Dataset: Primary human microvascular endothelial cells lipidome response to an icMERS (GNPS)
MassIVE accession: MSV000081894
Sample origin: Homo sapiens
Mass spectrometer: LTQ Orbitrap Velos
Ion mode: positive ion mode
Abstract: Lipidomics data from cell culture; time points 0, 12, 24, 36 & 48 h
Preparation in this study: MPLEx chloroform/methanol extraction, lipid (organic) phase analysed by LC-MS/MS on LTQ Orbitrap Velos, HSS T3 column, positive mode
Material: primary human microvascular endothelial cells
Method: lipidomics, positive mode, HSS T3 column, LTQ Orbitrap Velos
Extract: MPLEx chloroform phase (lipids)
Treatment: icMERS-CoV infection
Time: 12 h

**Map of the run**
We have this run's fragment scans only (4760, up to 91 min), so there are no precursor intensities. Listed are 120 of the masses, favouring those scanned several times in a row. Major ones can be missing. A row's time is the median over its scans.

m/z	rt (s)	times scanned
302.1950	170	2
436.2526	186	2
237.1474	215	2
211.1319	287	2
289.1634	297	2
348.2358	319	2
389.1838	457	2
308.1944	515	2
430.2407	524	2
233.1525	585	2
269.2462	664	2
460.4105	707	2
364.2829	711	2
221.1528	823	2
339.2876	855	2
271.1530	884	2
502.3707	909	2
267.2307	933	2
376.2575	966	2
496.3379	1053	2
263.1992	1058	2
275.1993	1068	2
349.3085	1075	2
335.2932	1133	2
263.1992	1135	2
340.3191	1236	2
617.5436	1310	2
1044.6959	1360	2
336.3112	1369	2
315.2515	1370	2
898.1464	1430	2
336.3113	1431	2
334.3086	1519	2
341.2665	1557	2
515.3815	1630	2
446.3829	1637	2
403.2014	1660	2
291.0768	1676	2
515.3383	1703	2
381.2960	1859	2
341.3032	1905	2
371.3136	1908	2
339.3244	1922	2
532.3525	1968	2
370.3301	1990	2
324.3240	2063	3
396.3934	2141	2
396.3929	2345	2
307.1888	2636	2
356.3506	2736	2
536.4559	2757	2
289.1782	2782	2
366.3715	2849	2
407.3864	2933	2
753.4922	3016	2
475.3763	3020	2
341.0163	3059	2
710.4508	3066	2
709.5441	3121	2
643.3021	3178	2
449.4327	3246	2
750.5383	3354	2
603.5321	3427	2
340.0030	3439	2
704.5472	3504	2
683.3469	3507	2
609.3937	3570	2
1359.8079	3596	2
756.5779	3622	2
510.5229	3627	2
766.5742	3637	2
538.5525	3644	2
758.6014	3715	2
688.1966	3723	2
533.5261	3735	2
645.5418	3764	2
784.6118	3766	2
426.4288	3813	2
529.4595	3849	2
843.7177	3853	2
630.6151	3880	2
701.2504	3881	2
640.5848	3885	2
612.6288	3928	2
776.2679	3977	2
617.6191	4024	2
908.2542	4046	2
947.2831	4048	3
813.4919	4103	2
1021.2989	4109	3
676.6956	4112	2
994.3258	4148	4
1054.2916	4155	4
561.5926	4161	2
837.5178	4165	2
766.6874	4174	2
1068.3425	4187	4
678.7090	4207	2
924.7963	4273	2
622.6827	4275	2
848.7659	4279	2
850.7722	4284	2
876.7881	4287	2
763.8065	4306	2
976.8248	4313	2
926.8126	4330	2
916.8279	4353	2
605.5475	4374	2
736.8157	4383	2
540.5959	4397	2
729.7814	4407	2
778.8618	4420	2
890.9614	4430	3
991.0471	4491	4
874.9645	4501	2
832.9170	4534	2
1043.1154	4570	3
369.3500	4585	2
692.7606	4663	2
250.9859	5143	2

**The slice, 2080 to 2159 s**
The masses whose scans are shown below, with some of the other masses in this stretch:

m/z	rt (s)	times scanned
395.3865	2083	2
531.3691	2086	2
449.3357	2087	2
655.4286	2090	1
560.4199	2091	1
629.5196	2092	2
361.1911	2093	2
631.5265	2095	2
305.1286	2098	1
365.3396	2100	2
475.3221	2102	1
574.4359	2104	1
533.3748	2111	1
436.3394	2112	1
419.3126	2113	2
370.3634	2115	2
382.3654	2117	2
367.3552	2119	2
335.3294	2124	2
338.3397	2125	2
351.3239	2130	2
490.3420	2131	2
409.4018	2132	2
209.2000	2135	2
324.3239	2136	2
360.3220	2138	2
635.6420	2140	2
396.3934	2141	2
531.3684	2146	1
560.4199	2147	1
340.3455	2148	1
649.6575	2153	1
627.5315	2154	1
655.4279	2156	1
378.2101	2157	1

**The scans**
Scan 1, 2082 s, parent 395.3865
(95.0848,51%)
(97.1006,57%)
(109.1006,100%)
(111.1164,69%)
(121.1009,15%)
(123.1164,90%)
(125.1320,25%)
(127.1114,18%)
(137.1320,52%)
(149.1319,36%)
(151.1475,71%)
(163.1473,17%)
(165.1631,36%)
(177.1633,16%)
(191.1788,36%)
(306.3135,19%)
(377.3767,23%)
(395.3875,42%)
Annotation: Fragments: 151.1475 C11H19+, 137.1320 C10H17+, 123.1164 C9H15+, 111.1164 C8H15+, 109.1006 C8H13+, 97.1006 C7H13+. Likely formula C26H50O2 ([M+H]+, ion C26H51O2+). Confidence 0.81.

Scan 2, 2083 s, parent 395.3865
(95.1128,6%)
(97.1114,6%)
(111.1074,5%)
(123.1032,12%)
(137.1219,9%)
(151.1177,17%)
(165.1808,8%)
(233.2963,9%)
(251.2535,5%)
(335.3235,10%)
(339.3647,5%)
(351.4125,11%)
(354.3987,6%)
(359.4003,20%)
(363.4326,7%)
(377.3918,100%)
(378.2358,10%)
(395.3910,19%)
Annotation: The ion is C26H51O2+. A better scan would help confirm this. Much of the strong signal is not assigned to this ion.

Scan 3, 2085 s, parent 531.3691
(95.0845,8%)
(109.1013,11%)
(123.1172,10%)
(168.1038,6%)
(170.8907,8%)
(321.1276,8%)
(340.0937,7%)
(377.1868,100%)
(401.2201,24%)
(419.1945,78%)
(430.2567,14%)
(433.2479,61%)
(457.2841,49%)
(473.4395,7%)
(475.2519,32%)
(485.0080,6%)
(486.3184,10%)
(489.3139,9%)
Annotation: Small ions: 123.1172 C9H15+, 109.1013 C8H13+, 95.0845 C7H11+.

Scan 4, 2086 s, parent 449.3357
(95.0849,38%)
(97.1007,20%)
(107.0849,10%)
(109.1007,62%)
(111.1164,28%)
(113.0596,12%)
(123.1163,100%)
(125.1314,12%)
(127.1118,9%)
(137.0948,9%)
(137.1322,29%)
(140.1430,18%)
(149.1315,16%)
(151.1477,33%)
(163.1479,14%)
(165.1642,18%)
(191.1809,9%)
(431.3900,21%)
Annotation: Formula candidates: C26H45N2O4+ 0.64. The first would be C26H44N2O4 as [M+H]+. Under C26H45N2O4+: assigned ions: 151.1477 C11H19+, 123.1163 C9H15+, 109.1007 C8H13+, 95.0849 C7H11+.

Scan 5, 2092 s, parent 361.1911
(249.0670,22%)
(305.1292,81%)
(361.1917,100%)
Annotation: Neutral losses: C4H8 to 305.1292. Assigned product ions: 305.1292 C17H22O3P+, 249.0670 C13H14O3P+. Best ion formula, uncertain: C21H30O3P+. Confidence 0.63. Likely class: Benzene and substituted derivatives.
Structure candidates for C21H29O3P [M+H]+, most likely first: 0.13 CC(C)(C)c1ccc(OP(C)(=O)Oc2ccc(C(C)(C)C)cc2)cc1; 0.03 CC(C)(C)c1ccccc1OP(C)(=O)Oc1ccccc1C(C)(C)C (in silico); 0.84 not listed

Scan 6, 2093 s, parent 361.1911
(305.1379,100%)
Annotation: Best ion formula, uncertain: C21H30O3P+. A better scan would help confirm this. Much of the strong signal is not assigned to this ion.

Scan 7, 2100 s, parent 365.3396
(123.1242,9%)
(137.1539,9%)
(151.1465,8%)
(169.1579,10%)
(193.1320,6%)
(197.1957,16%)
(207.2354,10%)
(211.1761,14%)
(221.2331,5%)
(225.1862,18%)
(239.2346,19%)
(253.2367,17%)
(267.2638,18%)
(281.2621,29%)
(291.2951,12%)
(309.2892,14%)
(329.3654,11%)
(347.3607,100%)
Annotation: The ion is C24H45O2+. A better scan would help confirm this. Much of the strong signal is not assigned to this ion.

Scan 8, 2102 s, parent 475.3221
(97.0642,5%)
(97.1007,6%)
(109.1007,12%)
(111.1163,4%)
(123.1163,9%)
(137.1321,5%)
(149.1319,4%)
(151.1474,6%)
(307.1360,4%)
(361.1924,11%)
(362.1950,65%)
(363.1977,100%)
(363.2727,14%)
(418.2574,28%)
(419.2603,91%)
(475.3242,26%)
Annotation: Neutral losses: C4H8 to 419.2603. Small ions: 151.1474 C11H19+, 123.1163 C9H15+, 109.1007 C8H13+, 97.1007 C7H13+.

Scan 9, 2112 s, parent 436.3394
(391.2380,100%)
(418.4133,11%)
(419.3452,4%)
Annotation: Best ion formula, uncertain: C26H46NO4+. A better scan would help confirm this. Much of the strong signal is not assigned to this ion.

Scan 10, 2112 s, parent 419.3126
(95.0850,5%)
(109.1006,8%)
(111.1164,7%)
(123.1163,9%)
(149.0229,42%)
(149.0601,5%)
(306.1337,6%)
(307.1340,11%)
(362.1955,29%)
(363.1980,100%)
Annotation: Best ion formula, uncertain: C26H43O4+. A better scan would help confirm this.

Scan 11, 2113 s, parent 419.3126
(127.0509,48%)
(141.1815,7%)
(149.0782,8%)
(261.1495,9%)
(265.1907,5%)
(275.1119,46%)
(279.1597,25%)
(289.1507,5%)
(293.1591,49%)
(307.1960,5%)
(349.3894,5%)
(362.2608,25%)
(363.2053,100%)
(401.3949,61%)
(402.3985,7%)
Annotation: Best ion formula, uncertain: C26H43O4+. A better scan would help confirm this. Much of the strong signal is not assigned to this ion.

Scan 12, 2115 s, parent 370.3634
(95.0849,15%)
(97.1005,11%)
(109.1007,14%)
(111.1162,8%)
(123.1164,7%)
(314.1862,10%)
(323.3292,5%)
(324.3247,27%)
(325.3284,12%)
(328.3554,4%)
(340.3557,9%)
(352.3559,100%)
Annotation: Small ions: 123.1164 C9H15+, 111.1162 C8H15+, 109.1007 C8H13+, 97.1005 C7H13+, 95.0849 C7H11+.

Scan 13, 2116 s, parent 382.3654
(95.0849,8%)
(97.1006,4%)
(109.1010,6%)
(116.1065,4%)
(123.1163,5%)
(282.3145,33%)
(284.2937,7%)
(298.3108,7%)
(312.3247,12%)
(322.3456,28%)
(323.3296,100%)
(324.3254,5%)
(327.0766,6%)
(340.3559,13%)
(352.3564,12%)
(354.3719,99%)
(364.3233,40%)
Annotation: Neutral losses: CO to 354.3719, CH2O to 352.3564, C2H2O to 340.3559, C2H4O2 to 322.3456. Small ions: 123.1163 C9H15+, 109.1010 C8H13+, 95.0849 C7H11+.

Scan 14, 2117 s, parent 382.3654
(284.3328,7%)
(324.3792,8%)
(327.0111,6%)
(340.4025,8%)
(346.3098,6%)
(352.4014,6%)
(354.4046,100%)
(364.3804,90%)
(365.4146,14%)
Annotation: The ion is C24H48NO2+. A better scan would help confirm this. Much of the strong signal is not assigned to this ion.

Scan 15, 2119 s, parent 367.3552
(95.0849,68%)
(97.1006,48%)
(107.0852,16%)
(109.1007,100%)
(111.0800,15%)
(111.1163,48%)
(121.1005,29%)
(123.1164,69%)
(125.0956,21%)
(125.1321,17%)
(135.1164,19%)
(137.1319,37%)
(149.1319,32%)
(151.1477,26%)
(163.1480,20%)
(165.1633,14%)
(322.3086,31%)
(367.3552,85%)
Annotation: Fragments: 123.1164 C9H15+, 109.1007 C8H13+, 97.1006 C7H13+, 95.0849 C7H11+. Likely formula C24H46O2 ([M+H]+, ion C24H47O2+). Confidence 0.84.

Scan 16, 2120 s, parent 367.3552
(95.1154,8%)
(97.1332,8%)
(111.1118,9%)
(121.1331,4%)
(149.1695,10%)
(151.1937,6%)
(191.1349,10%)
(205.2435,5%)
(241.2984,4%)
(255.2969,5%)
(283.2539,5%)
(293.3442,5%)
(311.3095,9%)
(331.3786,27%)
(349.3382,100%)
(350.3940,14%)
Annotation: Best ion formula, uncertain: C24H47O2+. Much of the strong signal is not assigned to this ion.

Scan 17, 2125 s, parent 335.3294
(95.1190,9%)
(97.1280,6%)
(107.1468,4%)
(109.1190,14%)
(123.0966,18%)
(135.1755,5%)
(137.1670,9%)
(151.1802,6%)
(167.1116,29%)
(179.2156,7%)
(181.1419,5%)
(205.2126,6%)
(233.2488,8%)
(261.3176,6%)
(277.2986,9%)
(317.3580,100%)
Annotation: The ion is C23H43O+. A better scan would help confirm this. Much of the strong signal is not assigned to this ion.

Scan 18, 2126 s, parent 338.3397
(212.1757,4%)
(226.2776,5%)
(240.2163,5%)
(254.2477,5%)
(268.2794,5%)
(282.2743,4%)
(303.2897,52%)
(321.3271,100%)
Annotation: The ion is C22H44NO+. A better scan would help confirm this. Much of the strong signal is not assigned to this ion.

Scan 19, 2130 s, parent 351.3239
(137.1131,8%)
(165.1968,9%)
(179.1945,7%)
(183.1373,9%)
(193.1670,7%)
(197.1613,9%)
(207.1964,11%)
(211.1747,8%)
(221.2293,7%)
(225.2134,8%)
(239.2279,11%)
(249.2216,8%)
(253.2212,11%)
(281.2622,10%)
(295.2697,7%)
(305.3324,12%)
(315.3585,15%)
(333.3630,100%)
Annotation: The ion is C23H43O2+. A better scan would help confirm this. Much of the strong signal is not assigned to this ion.

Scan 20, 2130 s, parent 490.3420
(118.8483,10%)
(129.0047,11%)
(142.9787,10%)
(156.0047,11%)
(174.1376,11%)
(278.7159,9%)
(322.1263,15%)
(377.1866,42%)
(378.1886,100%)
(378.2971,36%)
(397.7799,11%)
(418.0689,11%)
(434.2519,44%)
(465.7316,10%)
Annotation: Best ion formula, uncertain: C29H49NO3P+. Another ion of the same compound would help confirm this.

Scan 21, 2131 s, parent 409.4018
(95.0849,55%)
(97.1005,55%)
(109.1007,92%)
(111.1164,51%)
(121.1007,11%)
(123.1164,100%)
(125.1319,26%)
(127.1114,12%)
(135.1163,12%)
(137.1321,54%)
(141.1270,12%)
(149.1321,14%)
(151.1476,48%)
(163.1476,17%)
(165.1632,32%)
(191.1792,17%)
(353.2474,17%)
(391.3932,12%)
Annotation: Assigned ions: 123.1164 C9H15+, 109.1007 C8H13+, 97.1005 C7H13+, 95.0849 C7H11+. Likely formula C27H52O2 ([M+H]+, ion C27H53O2+). Confidence 0.94.

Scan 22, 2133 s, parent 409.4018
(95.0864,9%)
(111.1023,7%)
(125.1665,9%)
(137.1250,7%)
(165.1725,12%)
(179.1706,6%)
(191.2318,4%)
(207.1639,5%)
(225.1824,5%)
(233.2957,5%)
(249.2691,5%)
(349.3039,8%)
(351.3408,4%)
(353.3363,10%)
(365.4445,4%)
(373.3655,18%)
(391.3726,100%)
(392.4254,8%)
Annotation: The ion is C27H53O2+. A better scan would help confirm this. Much of the strong signal is not assigned to this ion.

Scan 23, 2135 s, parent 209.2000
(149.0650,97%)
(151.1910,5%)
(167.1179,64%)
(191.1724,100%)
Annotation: The ion is C13H25N2+. A better scan would help confirm this. Much of the strong signal is not assigned to this ion.

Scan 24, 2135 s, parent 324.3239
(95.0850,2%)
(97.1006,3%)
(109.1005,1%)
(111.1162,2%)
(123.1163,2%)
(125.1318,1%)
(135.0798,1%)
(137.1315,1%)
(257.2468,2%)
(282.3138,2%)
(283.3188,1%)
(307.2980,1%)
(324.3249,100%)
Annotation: Fragment formulas: 282.3138 C19H40N+, 97.1006 C7H13+. The ion is C21H42NO+. Confidence 0.96.

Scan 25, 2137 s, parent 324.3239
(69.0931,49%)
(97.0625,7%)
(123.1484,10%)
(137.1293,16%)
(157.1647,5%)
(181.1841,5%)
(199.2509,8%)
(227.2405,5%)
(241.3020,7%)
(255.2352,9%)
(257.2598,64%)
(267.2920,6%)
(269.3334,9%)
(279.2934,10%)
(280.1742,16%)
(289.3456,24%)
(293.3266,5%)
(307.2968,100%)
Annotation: Neutral losses: NH3 to 307.2968. The ion is C21H42NO+. A better scan would help confirm this.

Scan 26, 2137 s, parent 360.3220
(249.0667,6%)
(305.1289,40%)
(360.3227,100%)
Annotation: The ion is C22H43NNaO+. Another ion of the same compound would help confirm this.

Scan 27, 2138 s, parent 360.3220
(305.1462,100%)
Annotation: The ion is C22H43NNaO+. Another ion of the same compound would help confirm this. Much of the strong signal is not assigned to this ion.

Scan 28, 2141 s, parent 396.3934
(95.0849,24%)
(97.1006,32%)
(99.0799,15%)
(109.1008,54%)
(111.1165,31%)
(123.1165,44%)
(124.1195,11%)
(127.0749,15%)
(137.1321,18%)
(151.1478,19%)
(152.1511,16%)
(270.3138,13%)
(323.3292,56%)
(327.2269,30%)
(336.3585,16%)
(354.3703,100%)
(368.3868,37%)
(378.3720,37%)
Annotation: Small ions: 123.1165 C9H15+, 111.1165 C8H15+, 109.1008 C8H13+, 97.1006 C7H13+, 95.0849 C7H11+. Formula candidates: C24H50N3O+ 0.15.

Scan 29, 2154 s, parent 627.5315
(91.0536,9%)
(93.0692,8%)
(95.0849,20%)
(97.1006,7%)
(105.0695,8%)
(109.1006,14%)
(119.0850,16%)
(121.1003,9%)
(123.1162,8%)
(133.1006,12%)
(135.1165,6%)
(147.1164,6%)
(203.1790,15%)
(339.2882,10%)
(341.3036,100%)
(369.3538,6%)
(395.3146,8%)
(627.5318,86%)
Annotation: Fragment formulas: 341.3036 C21H41O3+, 203.1790 C15H23+, 119.0850 C9H11+, 95.0849 C7H11+. Likely formula C41H72O5 ([M+H-H2O]+, ion C41H71O4+). Confidence 0.94. Likely class: Glycerolipids.

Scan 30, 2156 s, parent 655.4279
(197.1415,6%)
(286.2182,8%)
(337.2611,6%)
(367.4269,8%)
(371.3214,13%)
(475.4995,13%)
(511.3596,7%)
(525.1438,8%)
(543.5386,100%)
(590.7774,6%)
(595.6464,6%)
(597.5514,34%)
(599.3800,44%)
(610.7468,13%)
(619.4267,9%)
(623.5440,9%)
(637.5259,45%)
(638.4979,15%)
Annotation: Best ion formula, uncertain: C38H59N2O7+. Another ion of the same compound would help confirm this.

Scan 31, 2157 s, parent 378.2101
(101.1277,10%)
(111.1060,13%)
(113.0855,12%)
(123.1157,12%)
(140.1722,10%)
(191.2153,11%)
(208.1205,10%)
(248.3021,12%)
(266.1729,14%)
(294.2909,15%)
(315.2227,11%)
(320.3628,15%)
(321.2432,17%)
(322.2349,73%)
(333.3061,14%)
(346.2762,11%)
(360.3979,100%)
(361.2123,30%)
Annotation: Small ions: 123.1157 C9H15+.

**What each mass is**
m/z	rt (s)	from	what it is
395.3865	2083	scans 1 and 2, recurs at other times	probably C26H50O2 [M+H]+ (perhaps background, or a peak's tail)
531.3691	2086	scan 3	unknown
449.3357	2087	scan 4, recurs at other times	unknown (perhaps background, or a peak's tail)
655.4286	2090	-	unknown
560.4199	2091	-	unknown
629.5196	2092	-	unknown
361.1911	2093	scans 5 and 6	tentatively C21H30O3P+
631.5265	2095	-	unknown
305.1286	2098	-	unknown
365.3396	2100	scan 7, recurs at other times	probably C24H45O2+ (the spectrum may be mixed) (perhaps background, or a peak's tail)
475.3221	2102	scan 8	unknown
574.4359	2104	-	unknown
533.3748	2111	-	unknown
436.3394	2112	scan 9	tentatively C26H46NO4+ (the spectrum may be mixed)
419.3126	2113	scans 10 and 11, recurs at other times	tentatively C26H43O4+ (perhaps background, or a peak's tail)
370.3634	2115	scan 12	unknown
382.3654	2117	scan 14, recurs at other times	probably C24H48NO2+ (the spectrum may be mixed) (perhaps background, or a peak's tail)
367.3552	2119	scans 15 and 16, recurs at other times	probably C24H46O2 [M+H]+ (perhaps background, or a peak's tail)
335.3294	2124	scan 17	probably C23H43O+ (the spectrum may be mixed)
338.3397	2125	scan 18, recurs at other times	probably C22H44NO+ (the spectrum may be mixed) (perhaps background, or a peak's tail)
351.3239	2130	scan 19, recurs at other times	probably C23H43O2+ (the spectrum may be mixed) (perhaps background, or a peak's tail)
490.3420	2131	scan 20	tentatively C29H49NO3P+
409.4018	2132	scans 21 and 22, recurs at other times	probably C27H52O2 [M+H]+ (perhaps background, or a peak's tail)
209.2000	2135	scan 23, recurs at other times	probably C13H25N2+ (the spectrum may be mixed) (perhaps background, or a peak's tail)
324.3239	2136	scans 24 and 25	C21H42NO+
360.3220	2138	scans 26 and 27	probably C22H43NNaO+
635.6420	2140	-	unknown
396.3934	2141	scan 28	unknown
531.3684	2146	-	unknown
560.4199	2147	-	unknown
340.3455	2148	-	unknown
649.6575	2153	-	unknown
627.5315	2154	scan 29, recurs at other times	probably C41H72O5 [M+H-H2O]+ (perhaps background, or a peak's tail)
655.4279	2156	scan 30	tentatively C38H59N2O7+
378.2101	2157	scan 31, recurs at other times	unknown (perhaps background, or a peak's tail)